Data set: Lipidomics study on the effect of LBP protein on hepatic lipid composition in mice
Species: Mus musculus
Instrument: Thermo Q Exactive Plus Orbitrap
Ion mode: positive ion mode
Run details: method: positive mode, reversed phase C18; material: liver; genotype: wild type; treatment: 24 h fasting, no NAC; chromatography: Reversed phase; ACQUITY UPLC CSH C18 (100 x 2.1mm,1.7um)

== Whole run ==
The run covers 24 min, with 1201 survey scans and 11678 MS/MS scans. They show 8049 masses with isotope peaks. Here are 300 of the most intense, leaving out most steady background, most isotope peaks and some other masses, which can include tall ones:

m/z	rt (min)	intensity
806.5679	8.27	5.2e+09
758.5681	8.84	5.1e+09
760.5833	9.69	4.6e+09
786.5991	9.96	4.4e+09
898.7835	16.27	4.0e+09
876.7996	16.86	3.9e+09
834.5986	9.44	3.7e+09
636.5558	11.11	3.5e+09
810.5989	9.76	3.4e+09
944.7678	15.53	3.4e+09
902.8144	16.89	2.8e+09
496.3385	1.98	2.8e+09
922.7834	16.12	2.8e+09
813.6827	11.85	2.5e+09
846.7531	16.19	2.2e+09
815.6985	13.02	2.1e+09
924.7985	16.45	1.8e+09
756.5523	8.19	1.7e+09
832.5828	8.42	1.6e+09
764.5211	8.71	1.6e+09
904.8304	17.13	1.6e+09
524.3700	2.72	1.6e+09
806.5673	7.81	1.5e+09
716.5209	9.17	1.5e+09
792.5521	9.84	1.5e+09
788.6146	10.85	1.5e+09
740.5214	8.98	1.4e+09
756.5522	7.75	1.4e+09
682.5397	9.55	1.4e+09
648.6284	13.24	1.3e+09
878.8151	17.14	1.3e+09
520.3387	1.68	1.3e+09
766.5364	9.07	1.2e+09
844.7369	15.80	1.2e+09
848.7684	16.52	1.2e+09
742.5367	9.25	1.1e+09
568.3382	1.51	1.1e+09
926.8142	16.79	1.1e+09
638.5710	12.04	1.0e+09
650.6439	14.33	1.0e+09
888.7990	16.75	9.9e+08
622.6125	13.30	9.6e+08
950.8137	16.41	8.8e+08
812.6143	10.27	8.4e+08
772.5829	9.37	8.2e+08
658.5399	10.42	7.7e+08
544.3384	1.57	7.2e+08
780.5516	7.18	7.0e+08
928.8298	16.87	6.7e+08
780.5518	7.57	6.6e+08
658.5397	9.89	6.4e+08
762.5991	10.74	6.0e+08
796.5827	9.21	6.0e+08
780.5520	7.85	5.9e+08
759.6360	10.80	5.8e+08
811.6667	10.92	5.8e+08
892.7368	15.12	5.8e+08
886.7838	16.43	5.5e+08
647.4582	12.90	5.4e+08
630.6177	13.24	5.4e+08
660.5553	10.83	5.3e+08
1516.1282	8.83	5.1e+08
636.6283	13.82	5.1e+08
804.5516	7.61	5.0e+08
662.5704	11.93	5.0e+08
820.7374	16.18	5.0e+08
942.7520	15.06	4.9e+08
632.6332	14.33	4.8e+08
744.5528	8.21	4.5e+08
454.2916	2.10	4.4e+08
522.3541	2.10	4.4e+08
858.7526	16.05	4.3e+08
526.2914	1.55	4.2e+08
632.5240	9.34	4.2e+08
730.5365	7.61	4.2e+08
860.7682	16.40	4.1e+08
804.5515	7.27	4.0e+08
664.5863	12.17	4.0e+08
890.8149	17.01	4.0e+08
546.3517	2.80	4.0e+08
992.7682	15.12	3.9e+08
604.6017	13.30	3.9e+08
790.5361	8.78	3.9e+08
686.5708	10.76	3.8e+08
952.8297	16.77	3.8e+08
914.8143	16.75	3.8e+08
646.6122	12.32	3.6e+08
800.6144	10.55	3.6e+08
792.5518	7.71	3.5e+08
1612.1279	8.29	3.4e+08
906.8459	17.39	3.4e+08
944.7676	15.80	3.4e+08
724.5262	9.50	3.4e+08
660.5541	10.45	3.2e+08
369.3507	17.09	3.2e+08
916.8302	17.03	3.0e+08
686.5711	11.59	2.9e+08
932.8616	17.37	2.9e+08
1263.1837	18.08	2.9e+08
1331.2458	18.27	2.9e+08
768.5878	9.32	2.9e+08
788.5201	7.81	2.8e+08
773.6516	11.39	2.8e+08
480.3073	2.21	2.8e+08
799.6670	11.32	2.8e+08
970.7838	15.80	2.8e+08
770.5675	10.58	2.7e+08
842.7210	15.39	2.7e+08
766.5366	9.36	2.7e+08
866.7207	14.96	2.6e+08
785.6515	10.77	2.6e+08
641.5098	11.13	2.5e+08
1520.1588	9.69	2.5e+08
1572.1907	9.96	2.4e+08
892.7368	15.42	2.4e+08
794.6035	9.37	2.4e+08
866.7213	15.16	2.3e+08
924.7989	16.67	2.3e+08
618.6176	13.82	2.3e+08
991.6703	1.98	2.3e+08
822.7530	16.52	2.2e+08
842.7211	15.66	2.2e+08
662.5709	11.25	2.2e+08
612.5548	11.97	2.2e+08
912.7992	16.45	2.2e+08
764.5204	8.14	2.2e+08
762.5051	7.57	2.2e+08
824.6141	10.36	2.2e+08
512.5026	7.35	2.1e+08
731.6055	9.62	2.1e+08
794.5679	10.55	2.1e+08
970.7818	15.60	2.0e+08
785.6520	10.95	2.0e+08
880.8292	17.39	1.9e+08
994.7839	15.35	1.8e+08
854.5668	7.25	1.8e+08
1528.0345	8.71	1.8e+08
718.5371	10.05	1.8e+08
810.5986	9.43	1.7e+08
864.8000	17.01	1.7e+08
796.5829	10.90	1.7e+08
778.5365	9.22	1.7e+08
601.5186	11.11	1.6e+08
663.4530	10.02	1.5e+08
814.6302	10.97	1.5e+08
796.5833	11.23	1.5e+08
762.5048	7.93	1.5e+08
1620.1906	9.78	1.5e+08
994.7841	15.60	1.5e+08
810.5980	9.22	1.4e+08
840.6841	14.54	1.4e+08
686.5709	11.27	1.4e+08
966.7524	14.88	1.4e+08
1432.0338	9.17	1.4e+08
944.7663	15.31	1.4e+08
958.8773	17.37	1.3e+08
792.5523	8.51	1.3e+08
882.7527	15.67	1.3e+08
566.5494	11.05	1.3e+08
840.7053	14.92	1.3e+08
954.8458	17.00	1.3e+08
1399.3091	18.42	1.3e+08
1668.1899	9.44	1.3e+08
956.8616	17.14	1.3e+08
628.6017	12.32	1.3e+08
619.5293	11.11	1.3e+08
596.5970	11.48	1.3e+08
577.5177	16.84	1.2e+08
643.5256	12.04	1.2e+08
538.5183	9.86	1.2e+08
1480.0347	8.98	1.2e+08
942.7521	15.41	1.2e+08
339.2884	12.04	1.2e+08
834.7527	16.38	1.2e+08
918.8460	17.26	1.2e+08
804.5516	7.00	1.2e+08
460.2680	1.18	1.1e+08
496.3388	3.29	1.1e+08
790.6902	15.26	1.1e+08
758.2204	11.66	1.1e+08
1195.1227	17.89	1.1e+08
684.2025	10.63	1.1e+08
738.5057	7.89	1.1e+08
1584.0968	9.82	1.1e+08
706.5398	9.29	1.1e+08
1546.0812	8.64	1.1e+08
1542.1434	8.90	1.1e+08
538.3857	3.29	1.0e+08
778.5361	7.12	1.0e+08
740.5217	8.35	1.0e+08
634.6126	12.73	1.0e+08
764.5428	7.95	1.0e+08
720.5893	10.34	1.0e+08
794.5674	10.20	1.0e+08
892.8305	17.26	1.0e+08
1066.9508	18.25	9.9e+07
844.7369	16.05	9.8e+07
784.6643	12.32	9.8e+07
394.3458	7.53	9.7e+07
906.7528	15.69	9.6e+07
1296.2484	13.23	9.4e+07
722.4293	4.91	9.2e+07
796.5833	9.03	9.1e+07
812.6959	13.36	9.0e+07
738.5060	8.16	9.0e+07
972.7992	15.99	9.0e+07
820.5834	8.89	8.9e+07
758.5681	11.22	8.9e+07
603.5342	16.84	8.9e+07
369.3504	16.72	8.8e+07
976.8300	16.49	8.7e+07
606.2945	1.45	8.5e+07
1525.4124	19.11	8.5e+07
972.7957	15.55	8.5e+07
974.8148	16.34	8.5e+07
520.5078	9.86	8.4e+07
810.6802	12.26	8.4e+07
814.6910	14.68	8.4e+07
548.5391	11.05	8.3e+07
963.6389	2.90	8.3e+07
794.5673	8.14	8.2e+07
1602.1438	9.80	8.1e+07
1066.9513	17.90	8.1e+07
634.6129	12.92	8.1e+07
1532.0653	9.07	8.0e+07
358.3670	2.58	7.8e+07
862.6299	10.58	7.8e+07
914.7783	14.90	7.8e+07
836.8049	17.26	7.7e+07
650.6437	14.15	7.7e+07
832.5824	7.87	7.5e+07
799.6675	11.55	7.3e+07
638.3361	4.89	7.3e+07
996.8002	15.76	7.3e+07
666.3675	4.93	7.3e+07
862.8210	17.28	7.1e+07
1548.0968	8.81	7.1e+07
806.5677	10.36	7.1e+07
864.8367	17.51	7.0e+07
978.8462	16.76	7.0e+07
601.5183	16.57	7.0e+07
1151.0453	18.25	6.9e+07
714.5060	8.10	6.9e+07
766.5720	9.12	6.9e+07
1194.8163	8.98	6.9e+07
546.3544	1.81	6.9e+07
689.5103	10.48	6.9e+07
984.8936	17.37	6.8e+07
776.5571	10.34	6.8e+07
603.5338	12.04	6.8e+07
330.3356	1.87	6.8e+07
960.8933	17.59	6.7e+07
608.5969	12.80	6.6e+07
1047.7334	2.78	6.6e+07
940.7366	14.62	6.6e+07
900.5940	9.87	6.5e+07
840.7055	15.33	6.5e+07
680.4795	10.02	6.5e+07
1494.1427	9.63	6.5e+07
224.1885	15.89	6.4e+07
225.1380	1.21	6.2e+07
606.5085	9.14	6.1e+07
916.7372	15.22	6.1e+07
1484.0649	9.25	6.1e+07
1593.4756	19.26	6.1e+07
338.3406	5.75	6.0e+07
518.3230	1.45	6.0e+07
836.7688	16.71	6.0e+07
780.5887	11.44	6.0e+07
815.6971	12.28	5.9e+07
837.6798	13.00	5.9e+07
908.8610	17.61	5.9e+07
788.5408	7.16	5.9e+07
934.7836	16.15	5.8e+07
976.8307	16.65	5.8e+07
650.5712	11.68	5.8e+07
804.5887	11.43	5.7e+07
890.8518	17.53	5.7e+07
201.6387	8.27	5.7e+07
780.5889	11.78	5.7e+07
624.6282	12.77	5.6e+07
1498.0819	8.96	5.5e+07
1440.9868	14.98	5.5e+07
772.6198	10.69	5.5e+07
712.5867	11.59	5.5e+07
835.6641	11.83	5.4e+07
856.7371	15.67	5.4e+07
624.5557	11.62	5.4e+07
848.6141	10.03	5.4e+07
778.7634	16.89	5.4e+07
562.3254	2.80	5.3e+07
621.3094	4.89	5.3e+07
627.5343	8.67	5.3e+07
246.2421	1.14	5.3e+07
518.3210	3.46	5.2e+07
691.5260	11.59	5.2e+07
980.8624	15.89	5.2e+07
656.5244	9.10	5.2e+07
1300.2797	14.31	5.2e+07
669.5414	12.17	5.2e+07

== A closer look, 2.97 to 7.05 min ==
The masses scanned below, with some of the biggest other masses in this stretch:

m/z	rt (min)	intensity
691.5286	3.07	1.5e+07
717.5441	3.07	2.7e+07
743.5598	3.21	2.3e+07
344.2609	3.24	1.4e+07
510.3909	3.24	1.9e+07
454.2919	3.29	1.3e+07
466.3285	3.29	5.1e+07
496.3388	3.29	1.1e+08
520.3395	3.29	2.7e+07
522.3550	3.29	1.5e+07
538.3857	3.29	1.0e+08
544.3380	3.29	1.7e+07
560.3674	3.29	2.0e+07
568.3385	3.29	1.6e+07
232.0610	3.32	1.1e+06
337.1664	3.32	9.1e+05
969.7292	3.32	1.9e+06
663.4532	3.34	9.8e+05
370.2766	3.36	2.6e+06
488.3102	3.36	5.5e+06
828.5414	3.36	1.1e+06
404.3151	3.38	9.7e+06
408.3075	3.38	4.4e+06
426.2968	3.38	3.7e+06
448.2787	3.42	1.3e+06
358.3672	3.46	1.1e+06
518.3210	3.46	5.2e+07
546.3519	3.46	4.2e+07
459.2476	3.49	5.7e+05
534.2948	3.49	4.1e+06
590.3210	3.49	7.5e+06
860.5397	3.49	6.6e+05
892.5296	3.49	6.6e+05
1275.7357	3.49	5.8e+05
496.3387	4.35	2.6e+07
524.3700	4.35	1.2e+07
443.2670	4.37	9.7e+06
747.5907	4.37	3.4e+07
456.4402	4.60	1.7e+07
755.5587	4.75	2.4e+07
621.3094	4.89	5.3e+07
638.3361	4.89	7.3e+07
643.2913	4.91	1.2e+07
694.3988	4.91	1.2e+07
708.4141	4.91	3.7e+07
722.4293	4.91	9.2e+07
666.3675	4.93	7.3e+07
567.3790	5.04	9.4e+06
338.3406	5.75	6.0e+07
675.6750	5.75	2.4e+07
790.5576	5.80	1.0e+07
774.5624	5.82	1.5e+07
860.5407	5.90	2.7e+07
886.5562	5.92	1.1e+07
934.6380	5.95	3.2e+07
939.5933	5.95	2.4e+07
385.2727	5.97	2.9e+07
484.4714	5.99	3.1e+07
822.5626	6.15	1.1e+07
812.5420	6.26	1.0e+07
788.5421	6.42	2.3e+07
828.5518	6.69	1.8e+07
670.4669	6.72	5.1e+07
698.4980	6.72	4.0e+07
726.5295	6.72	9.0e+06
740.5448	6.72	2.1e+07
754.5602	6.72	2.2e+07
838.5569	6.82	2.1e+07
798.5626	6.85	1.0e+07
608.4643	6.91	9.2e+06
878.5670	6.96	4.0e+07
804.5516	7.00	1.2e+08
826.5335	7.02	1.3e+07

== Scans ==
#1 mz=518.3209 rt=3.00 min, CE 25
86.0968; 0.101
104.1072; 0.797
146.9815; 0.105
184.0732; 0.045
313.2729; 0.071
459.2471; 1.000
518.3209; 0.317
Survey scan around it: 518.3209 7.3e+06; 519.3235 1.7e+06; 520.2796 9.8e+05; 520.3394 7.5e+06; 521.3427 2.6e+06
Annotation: [M+Na]+ of LPC 16:0, C24H50NO7P; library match, given at the level the spectrum supports.
Peak assignments: 518.3209 precursor; 459.2471 C21H41NaO7P+ loss of C3H9N; 313.2729 C19H37O3+; 146.9815 C2H5NaO4P+; 104.1072 C5H14NO+; 86.0968 C5H12N+

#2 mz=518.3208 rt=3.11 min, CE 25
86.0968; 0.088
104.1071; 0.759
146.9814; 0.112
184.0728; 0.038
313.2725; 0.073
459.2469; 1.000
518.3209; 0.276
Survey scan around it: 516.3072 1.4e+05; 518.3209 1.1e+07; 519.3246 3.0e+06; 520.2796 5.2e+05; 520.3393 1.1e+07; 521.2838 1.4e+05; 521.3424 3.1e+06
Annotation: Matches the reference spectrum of LPC 16:0: C24H50NO7P, ion [M+Na]+. Branching and the place of the chain on the backbone are not determined.
Peak assignments: 518.3209 precursor; 459.2469 C21H41NaO7P+ loss of C3H9N; 146.9814 C2H5NaO4P+; 104.1071 C5H14NO+; 86.0968 C5H12N+

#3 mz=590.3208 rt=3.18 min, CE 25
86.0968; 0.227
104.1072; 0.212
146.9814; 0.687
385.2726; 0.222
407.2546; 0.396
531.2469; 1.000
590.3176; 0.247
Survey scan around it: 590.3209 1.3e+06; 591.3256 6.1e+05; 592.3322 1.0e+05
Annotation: A weak lead: LPC 22:6, C30H50NO7P, [M+Na]+. (p = 0.62).
Peak assignments: 590.3176 precursor; 531.2469 C27H41NaO7P+ loss of C3H9N; 146.9814 C2H5NaO4P+; 104.1072 C5H14NO+; 86.0968 C5H12N+

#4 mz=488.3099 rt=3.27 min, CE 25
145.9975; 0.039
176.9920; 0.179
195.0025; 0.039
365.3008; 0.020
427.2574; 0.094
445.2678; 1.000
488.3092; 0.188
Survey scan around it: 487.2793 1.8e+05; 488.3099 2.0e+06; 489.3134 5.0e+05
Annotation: Probably LPE O-18:1, C23H48NO6P, as [M+Na]+. (p = 0.72).
Peak assignments: 488.3092 precursor; 445.2678 C21H43NaO6P+ loss of C2H5N; 427.2574 C21H41NaO5P+ loss of C2H7NO; 176.9920 C3H7NaO5P+

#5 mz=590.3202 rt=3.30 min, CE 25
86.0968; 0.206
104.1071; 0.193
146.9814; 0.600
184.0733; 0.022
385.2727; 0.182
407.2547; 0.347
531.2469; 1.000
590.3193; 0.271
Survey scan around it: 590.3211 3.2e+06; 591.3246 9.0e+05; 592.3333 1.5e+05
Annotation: A weak lead: LPC 22:6, C30H50NO7P, [M+Na]+. (p = 0.62).
Peak assignments: 590.3193 precursor; 531.2469 C27H41NaO7P+ loss of C3H9N; 146.9814 C2H5NaO4P+; 104.1071 C5H14NO+; 86.0968 C5H12N+

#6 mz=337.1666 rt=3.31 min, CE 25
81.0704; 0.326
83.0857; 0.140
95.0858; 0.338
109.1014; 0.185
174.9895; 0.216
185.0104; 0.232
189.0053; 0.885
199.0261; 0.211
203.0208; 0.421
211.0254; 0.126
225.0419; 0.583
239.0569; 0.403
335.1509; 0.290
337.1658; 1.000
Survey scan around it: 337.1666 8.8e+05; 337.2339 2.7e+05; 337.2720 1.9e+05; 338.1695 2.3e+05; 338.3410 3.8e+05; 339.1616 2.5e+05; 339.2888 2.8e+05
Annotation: Reads as metal adduct ion. (p = 0.52)

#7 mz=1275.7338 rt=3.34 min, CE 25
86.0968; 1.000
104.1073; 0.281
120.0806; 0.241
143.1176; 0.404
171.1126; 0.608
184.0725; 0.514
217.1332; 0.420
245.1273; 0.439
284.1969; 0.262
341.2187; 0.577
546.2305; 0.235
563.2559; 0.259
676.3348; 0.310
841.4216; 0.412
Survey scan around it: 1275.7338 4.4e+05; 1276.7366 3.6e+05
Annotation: By mass alone: 120.0806 C8H10N+, 104.1073 C5H14NO+, 86.0968 C5H12N+. Possible markers: 120.0806 (phenylalanine immonium), 104.1073 (choline). No formula scored well. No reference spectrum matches.

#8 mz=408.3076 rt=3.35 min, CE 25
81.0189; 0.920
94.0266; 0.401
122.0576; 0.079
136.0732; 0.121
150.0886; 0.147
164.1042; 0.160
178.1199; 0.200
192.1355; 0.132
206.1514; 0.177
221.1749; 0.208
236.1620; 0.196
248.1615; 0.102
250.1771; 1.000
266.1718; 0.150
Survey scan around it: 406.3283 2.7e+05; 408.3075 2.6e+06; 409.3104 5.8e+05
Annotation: Candidate ion formulas, none certain: C19H42N3O6+, score 0.37. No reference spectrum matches.

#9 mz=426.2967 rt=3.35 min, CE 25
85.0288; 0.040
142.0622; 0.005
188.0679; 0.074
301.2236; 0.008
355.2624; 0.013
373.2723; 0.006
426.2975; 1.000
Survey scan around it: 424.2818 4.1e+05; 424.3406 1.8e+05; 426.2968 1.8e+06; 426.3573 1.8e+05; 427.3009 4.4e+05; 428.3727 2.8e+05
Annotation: Likely Phe-C16:0, CCCCCCCCCCCCCCCC(=O)NC(Cc1ccccc1)C(=O)O or a close isomer (C25H41NO3, [M+Na]+). (p = 0.83). Likely class: Carboxylic acids and derivatives. This ion alone may not settle the call.
Peak assignments: 426.2975 precursor; 373.2723 C22H38NaO3+ loss of C3H3N; 188.0679 C9H11NNaO2+; 142.0622 C8H9NNa+; 85.0288 C4H5O2+

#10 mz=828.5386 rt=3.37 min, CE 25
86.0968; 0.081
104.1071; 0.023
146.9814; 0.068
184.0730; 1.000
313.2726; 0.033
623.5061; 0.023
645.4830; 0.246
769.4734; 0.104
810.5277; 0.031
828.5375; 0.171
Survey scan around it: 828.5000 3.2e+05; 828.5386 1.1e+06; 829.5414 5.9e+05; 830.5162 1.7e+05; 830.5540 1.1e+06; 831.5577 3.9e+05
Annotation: Ion C44H79NO11P+, likely [M+H]+ of C44H78NO11P; structure open. This scan alone may not settle the call. (p = 0.74).
Candidates for C44H78NO11P [M+H]+, with the chance of each: 30% CCCCCC=CCC1C(=CC2OC2CCCC(=O)OC(COC(=O)CCCCCCCCCCCCCCC)COP(=O)([O-])OCC[N+](C)(C)C)C(=O)CC1O; 3% CCCCCCC=CCCCCCCCC(=O)OCC(COP(=O)([O-])OCC[N+](C)(C)C)OC(=O)CCCC=CCC1C(O)CC(=O)C1C=CC(O)CCCCC; 3% CCCCCCC=CCCCCCCCC(=O)OC(COC(=O)CCCC=CCC1C(O)CC(=O)C1C=CC(O)CCCCC)COP(=O)([O-])OCC[N+](C)(C)C; 64% none of these
Peak assignments: 828.5375 precursor; 184.0730 C5H15NO4P+; 86.0968 C5H12N+

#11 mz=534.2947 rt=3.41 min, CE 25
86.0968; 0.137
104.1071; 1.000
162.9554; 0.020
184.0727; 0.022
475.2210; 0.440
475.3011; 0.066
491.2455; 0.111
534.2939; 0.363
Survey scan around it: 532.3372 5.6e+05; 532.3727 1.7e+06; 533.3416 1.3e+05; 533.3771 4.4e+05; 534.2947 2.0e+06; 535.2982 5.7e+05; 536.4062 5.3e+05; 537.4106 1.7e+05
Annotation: This mass peaks at the same time as that of scan 1, and the two masses fit one molecule, C24H50NO7P, as [M+Na]+ there and [M+K]+ here. Probably LPC 16:0, C24H50NO7P, as [M+K]+. (p = 0.81).
Peak assignments: 534.2939 precursor; 475.2210 C21H41KO7P+ loss of C3H9N; 104.1071 C5H14NO+; 86.0968 C5H12N+

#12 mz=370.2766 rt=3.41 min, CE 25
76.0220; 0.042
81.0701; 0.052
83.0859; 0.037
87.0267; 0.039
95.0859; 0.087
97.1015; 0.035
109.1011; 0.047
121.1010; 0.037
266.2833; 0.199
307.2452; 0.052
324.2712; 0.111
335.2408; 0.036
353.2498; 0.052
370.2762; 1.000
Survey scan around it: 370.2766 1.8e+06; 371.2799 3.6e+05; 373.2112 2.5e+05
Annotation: Best ion formula, uncertain: C21H40NO2S+. (p = 0.55).
Candidates for C21H39NO2S [M+H]+, with the chance of each: 21% CCCCCCCCC=CCCCCCCCC1NC(C(=O)O)CS1 (in silico); 79% none of these
Peak assignments: 370.2762 precursor; 335.2408 C21H35OS+ loss of H2O + NH3; 324.2712 C20H38NS+ loss of CH2O2; 307.2452 C20H35S+ loss of CH5NO2; 121.1010 C9H13+; 109.1011 C8H13+; 97.1015 C7H13+; 95.0859 C7H11+; 87.0267 C4H7S+; 83.0859 C6H11+; 81.0701 C6H9+; 76.0220 C2H6NS+

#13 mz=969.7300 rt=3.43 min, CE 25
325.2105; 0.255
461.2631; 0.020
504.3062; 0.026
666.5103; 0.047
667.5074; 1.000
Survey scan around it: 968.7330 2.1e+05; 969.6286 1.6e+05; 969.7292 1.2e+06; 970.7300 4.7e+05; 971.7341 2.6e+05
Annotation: Best ion formula, uncertain: C61H102KO6+.
Peak assignments: 667.5074 C41H72KO4+

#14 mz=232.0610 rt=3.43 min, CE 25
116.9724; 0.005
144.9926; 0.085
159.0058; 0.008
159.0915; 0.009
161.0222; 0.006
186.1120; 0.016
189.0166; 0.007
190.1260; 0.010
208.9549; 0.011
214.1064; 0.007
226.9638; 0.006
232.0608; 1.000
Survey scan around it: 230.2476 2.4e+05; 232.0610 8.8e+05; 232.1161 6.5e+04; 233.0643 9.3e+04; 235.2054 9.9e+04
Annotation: Tentatively 3[N-Morpholino]propane sulfonic acid, O=S(=O)(O)CCCN1CCOCC1 (C7H15NO4S, [M+Na]+). This spectrum alone may not be enough to confirm it. (p = 0.65).
Candidates for C7H15NO4S [M+Na]+, with the chance of each: 65% 3[N-Morpholino]propane sulfonic acid, O=S(=O)(O)CCCN1CCOCC1; 35% none of these
Peak assignments: 232.0608 precursor; 144.9926 C3H6NaO3S+ loss of C4H9NO

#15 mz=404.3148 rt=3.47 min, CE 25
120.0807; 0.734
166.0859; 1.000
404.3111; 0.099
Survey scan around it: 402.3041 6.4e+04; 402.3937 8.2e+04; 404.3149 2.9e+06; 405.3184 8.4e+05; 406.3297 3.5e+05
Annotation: Comes out with scan 9, and together they fit one molecule, C25H41NO3, as [M+Na]+ there and [M+H]+ here. [M+H]+, C25H41NO3, CCCCCCCCCCCCCCCC(=O)NC(Cc1ccccc1)C(=O)O, Phe-C16:0 [level 2] Could also be FA 16:0 amide of phenylalanine.
Peak assignments: 166.0859 C9H12NO2+; 120.0807 C8H10N+

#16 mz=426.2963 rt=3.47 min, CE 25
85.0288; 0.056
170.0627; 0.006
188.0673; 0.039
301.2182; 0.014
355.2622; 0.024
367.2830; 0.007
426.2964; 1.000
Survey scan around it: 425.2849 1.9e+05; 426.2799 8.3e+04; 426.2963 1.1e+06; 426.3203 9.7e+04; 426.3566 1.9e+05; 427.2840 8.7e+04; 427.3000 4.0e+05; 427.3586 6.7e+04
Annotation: Likely Phe-C16:0, CCCCCCCCCCCCCCCC(=O)NC(Cc1ccccc1)C(=O)O or a close isomer (C25H41NO3, [M+Na]+). (p = 0.83). Likely class: Carboxylic acids and derivatives. This ion alone may not settle the call.
Peak assignments: 426.2964 precursor; 85.0288 C4H5O2+

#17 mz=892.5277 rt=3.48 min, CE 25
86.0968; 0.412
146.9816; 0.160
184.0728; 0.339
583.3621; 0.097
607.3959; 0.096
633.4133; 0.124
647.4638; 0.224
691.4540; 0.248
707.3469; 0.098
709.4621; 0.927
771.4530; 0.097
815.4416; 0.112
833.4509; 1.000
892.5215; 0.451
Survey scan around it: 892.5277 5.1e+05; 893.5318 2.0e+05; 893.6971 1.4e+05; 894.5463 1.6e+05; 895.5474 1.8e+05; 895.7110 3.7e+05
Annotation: Best ion formula, uncertain: C46H80NNaO12P+. This ion alone may not settle the call. (p = 0.74).
Peak assignments: 146.9816 C2H5NaO4P+; 86.0968 C5H12N+

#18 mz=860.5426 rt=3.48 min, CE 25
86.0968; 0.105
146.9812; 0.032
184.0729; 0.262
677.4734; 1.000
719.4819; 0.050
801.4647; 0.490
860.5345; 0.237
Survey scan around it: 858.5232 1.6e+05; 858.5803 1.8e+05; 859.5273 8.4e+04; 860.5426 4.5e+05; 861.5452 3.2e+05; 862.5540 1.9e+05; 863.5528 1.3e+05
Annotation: Probably PC 38:6;O2, C46H80NO10P, as [M+Na]+. (p = 0.74).
Peak assignments: 860.5345 precursor; 86.0968 C5H12N+

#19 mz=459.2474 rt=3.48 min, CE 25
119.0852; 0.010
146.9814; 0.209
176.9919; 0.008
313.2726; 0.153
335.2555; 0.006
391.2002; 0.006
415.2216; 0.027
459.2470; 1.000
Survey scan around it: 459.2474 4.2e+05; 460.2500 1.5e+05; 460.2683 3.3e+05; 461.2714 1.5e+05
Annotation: This mass peaks at the same time as that of scan 1, which has this ion among its fragments, so it may be a piece formed before the scan. Without that clue: Tentatively C=COP(=O)(O)OCC(O)COC(=O)CCCCCCCCCCCCCCC or a related isomer (C21H41O7P, [M+Na]+). (p = 0.51).
Candidates for C21H41O7P [M+Na]+, with the chance of each: 25% C=COP(=O)(O)OCC(O)COC(=O)CCCCCCCCCCCCCCC; 10% CCCCCCCCCCCCCCCC(=O)OCC(O)COP1(=O)OCCO1 (in silico); 65% none of these
Peak assignments: 459.2470 precursor; 415.2216 C19H37NaO6P+ loss of C2H4O; 176.9919 C3H7NaO5P+; 146.9814 C2H5NaO4P+; 119.0852 C9H11+

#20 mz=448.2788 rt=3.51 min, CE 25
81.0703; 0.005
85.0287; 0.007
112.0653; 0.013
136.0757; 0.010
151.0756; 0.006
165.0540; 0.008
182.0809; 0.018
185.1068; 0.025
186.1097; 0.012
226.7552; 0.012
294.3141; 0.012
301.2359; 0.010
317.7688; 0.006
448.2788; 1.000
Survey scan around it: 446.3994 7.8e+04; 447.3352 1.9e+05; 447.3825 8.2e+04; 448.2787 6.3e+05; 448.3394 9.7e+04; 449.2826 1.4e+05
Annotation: Comes out with scan 9, and the two masses fit one molecule, C25H41NO3, as [M+Na]+ there and [M+2Na-H]+ here. Without that clue: By mass alone: 136.0757 C8H10NO+, 85.0287 C4H5O2+, 81.0703 C6H9+. Possible markers: 136.0757 (tyrosine immonium). No formula scored well. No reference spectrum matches.

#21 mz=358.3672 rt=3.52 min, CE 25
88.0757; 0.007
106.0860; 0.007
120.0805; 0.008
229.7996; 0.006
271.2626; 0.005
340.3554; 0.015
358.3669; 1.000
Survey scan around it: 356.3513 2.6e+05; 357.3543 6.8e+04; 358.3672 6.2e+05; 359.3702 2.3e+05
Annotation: The ion is C22H48NO2+.

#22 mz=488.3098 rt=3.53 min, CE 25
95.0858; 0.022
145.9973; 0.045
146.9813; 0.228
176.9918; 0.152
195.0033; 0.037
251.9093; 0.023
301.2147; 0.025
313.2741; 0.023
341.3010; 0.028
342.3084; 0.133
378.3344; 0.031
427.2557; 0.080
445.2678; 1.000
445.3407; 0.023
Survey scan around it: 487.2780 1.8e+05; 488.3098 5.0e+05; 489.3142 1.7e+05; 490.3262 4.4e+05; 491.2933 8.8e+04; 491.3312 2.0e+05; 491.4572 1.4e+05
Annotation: A weak lead: LPE O-18:1, C23H48NO6P, [M+Na]+. (p = 0.69).
Peak assignments: 445.2678 C21H43NaO6P+ loss of C2H5N; 176.9918 C3H7NaO5P+; 146.9813 C2H5NaO4P+; 145.9973 C2H6NNaO3P+

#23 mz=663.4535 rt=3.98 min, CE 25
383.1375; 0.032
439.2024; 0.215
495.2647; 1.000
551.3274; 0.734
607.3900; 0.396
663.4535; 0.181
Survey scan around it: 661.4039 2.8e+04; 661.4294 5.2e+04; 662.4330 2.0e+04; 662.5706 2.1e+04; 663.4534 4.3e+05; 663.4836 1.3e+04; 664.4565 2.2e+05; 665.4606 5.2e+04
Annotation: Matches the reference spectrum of Tris(2,4-di-tert-butylphenyl)phosphate. Formula C42H63O4P, ion [M+H]+, structure CC(C)(C)c1ccc(OP(=O)(Oc2ccc(C(C)(C)C)cc2C(C)(C)C)Oc2ccc(C(C)(C)C)cc2C(C)(C)C)c(C(C)(C)C)c1. Stereochemistry is not determined.
Peak assignments: 663.4535 precursor; 607.3900 C38H56O4P+ loss of C4H8; 551.3274 C34H48O4P+; 495.2647 C30H40O4P+; 439.2024 C26H32O4P+

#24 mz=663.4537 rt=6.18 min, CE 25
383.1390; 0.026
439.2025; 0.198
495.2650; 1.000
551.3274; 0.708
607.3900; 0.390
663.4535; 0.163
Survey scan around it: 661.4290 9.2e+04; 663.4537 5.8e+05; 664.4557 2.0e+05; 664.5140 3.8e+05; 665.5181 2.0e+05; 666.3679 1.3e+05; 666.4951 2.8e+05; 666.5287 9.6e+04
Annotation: Level 2: Tris(2,4-di-tert-butylphenyl)phosphate | C42H63O4P | [M+H]+ | c1(OP(=O)(Oc2ccc(C(C)(C)C)cc2C(C)(C)C)Oc2ccc(C(C)(C)C)cc2C(C)(C)C)ccc(C(C)(C)C)cc1C(C)(C)C A positional isomer or stereoisomer could give the same spectrum.
Peak assignments: 663.4535 precursor; 607.3900 C38H56O4P+ loss of C4H8; 551.3274 C34H48O4P+; 495.2650 C30H40O4P+; 439.2025 C26H32O4P+

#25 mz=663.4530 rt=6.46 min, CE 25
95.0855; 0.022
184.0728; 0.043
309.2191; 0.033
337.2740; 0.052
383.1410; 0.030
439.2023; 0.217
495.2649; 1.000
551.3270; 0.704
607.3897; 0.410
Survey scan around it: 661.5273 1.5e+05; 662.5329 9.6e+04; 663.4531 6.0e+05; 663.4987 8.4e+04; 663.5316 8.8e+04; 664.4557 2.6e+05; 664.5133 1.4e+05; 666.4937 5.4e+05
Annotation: Putatively Tris(2,4-di-tert-butylphenyl)phosphate (C42H63O4P, [M+H]+): CC(C)(C)c1ccc(OP(=O)(Oc2ccc(C(C)(C)C)cc2C(C)(C)C)Oc2ccc(C(C)(C)C)cc2C(C)(C)C)c(C(C)(C)C)c1 No standard was run, so an isomer is possible.
Peak assignments: 607.3897 C38H56O4P+ loss of C4H8; 551.3270 C34H48O4P+; 495.2649 C30H40O4P+; 439.2023 C26H32O4P+; 383.1410 C22H24O4P+

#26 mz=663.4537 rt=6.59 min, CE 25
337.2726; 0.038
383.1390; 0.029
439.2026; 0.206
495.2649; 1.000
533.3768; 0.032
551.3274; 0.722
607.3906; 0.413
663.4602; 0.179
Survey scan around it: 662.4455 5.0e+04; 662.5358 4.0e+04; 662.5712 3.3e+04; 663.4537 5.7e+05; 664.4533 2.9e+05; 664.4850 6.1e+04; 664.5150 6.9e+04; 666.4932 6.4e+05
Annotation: Putatively Tris(2,4-di-tert-butylphenyl)phosphate (C42H63O4P, [M+H]+): c1(C(C)(C)C)cc(C(C)(C)C)ccc1OP(=O)(Oc1ccc(C(C)(C)C)cc1C(C)(C)C)Oc1ccc(C(C)(C)C)cc1C(C)(C)C.
Peak assignments: 663.4602 precursor; 607.3906 C38H56O4P+ loss of C4H8; 551.3274 C34H48O4P+; 495.2649 C30H40O4P+; 439.2026 C26H32O4P+

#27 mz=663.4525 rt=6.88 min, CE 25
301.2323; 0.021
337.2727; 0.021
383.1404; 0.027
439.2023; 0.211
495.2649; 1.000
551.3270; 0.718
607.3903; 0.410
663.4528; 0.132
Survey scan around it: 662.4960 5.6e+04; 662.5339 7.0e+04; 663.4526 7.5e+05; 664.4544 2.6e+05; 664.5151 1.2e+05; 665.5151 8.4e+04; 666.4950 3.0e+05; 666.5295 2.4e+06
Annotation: Neutral formula C42H63O4P ([M+H]+); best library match Tris(2,4-di-tert-butylphenyl)phosphate, SMILES CC(C)(C)c1ccc(OP(=O)(Oc2ccc(C(C)(C)C)cc2C(C)(C)C)Oc2ccc(C(C)(C)C)cc2C(C)(C)C)c(C(C)(C)C)c1. No standard was run, so an isomer is possible.
Peak assignments: 663.4528 precursor; 607.3903 C38H56O4P+ loss of C4H8; 551.3270 C34H48O4P+; 495.2649 C30H40O4P+; 439.2023 C26H32O4P+; 383.1404 C22H24O4P+

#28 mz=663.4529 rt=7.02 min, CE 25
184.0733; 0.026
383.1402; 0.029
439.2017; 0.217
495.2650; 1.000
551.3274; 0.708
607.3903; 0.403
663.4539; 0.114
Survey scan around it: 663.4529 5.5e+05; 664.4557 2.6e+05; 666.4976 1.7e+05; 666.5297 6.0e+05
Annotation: Putatively Tris(2,4-di-tert-butylphenyl)phosphate (C42H63O4P, [M+H]+): c1(C(C)(C)C)ccc(OP(=O)(Oc2ccc(C(C)(C)C)cc2C(C)(C)C)Oc2ccc(C(C)(C)C)cc2C(C)(C)C)c(C(C)(C)C)c1.
Peak assignments: 663.4539 precursor; 607.3903 C38H56O4P+ loss of C4H8; 551.3274 C34H48O4P+; 495.2650 C30H40O4P+; 383.1402 C22H24O4P+

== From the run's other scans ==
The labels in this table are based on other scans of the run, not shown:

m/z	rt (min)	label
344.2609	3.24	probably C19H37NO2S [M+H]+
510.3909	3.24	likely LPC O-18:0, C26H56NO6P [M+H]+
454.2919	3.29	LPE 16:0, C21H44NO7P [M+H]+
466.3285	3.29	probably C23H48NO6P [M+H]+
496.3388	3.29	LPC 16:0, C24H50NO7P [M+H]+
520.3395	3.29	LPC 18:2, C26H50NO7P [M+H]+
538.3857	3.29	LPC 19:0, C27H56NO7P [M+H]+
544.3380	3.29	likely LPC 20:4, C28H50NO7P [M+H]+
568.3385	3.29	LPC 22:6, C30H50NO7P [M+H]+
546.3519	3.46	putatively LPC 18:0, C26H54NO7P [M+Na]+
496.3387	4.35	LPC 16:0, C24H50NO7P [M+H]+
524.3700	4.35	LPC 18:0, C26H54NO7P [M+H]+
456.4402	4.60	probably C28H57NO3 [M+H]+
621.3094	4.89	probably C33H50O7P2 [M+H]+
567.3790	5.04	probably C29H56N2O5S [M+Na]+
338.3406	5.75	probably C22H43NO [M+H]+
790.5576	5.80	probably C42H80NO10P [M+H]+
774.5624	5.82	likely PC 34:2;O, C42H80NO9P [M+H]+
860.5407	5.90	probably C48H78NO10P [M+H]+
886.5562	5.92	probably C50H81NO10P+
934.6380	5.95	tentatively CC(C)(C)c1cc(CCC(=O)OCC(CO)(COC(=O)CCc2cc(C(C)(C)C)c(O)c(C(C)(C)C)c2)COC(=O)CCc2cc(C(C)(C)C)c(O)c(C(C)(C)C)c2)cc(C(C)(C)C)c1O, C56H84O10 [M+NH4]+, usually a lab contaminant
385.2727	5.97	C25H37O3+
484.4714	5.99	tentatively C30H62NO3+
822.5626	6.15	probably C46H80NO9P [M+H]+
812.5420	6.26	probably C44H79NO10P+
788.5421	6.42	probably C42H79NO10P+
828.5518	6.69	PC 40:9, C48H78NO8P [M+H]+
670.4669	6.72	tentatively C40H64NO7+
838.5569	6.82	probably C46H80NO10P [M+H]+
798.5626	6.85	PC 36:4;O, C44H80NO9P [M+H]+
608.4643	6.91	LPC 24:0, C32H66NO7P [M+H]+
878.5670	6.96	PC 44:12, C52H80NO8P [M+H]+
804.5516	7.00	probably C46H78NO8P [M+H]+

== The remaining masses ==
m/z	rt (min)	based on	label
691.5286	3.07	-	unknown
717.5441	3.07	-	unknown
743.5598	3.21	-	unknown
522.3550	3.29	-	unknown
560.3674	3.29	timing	probably [M+Na]+ of the molecule that gives 538.3857 (LPC 19:0)
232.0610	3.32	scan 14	tentatively 3[N-Morpholino]propane sulfonic acid, C7H15NO4S [M+Na]+, usually a lab contaminant
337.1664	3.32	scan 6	probably a metal adduct ion
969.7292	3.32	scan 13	tentatively C61H102KO6+
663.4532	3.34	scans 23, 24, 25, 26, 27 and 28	putatively Tris(2,4-di-tert-butylphenyl)phosphate, C42H63O4P [M+H]+, usually a lab contaminant
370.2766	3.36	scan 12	tentatively C21H40NO2S+
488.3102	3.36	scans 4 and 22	likely LPE O-18:1, C23H48NO6P [M+Na]+
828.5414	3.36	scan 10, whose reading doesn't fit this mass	unknown
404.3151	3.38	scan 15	putatively Phe-C16:0 or an isomer, C25H41NO3 [M+H]+
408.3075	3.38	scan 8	unknown
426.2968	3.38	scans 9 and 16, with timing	probably [M+Na]+ of the molecule that gives 404.3151 (putatively Phe-C16:0 or an isomer)
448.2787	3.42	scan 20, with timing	probably [M+2Na-H]+ of the molecule that gives 404.3151 (putatively Phe-C16:0 or an isomer)
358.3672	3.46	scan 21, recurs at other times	probably C22H48NO2+ (perhaps background, or a peak's tail)
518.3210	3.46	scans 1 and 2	putatively LPC 16:0, C24H50NO7P [M+Na]+
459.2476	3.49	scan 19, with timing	tentatively C=COP(=O)(O)OCC(O)COC(=O)CCCCCCCCCCCCCCC or an isomer, C21H41O7P [M+Na]+, though it may just be an in-source fragment of the molecule that gives 518.3210 (putatively LPC 16:0)
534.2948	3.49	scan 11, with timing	probably [M+K]+ of the molecule that gives 518.3210 (putatively LPC 16:0)
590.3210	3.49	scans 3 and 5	tentatively LPC 22:6, C30H50NO7P [M+Na]+
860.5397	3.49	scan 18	likely PC 38:6;O2, C46H80NO10P [M+Na]+
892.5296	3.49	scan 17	tentatively C46H80NNaO12P+
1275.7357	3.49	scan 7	unknown
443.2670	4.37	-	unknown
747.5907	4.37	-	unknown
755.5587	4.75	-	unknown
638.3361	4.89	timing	probably [M+NH4]+ of the molecule that gives 621.3094 (C33H50O7P2)
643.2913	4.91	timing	probably [M+Na]+ of the molecule that gives 621.3094 (C33H50O7P2)
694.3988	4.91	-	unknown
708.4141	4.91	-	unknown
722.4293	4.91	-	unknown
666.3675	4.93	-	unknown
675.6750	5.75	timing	probably [2M+H]+ of the molecule that gives 338.3406 (C22H43NO)
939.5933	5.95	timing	probably [M+Na]+ of the molecule that gives 934.6380 (C56H84O10), usually a lab contaminant
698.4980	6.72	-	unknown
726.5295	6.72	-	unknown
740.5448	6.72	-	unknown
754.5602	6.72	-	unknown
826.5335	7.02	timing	probably [M+Na]+ of the molecule that gives 804.5516 (C46H78NO8P)

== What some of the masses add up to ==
- At 3.29 min, 2 masses probably come from one molecule, LPC 19:0 (C27H56NO7P): 538.3857 [M+H]+ and 560.3674 [M+Na]+.
- At 3.38 min, 3 masses probably come from one molecule, putatively Phe-C16:0 or an isomer (C25H41NO3): 404.3151 [M+H]+, 426.2968 [M+Na]+ and 448.2787 [M+2Na-H]+.
- At 3.46 min, 2 masses probably come from one molecule, putatively LPC 16:0 (C24H50NO7P): 518.3210 [M+Na]+ and 534.2948 [M+K]+.
- At 4.89 min, 3 masses probably come from one molecule, C33H50O7P2: 621.3094 [M+H]+, 643.2913 [M+Na]+ and 638.3361 [M+NH4]+.
- At 5.75 min, 2 masses probably come from one molecule, C22H43NO: 338.3406 [M+H]+ and 675.6750 [2M+H]+.
- At 5.95 min, 2 masses probably come from one molecule, tentatively CC(C)(C)c1cc(CCC(=O)OCC(CO)(COC(=O)CCc2cc(C(C)(C)C)c(O)c(C(C)(C)C)c2)COC(=O)CCc2cc(C(C)(C)C)c(O)c(C(C)(C)C)c2)cc(C(C)(C)C)c1O (C56H84O10), usually a lab contaminant: 934.6380 [M+NH4]+ and 939.5933 [M+Na]+.
- At 7.00 min, 2 masses probably come from one molecule, C46H78NO8P: 804.5516 [M+H]+ and 826.5335 [M+Na]+.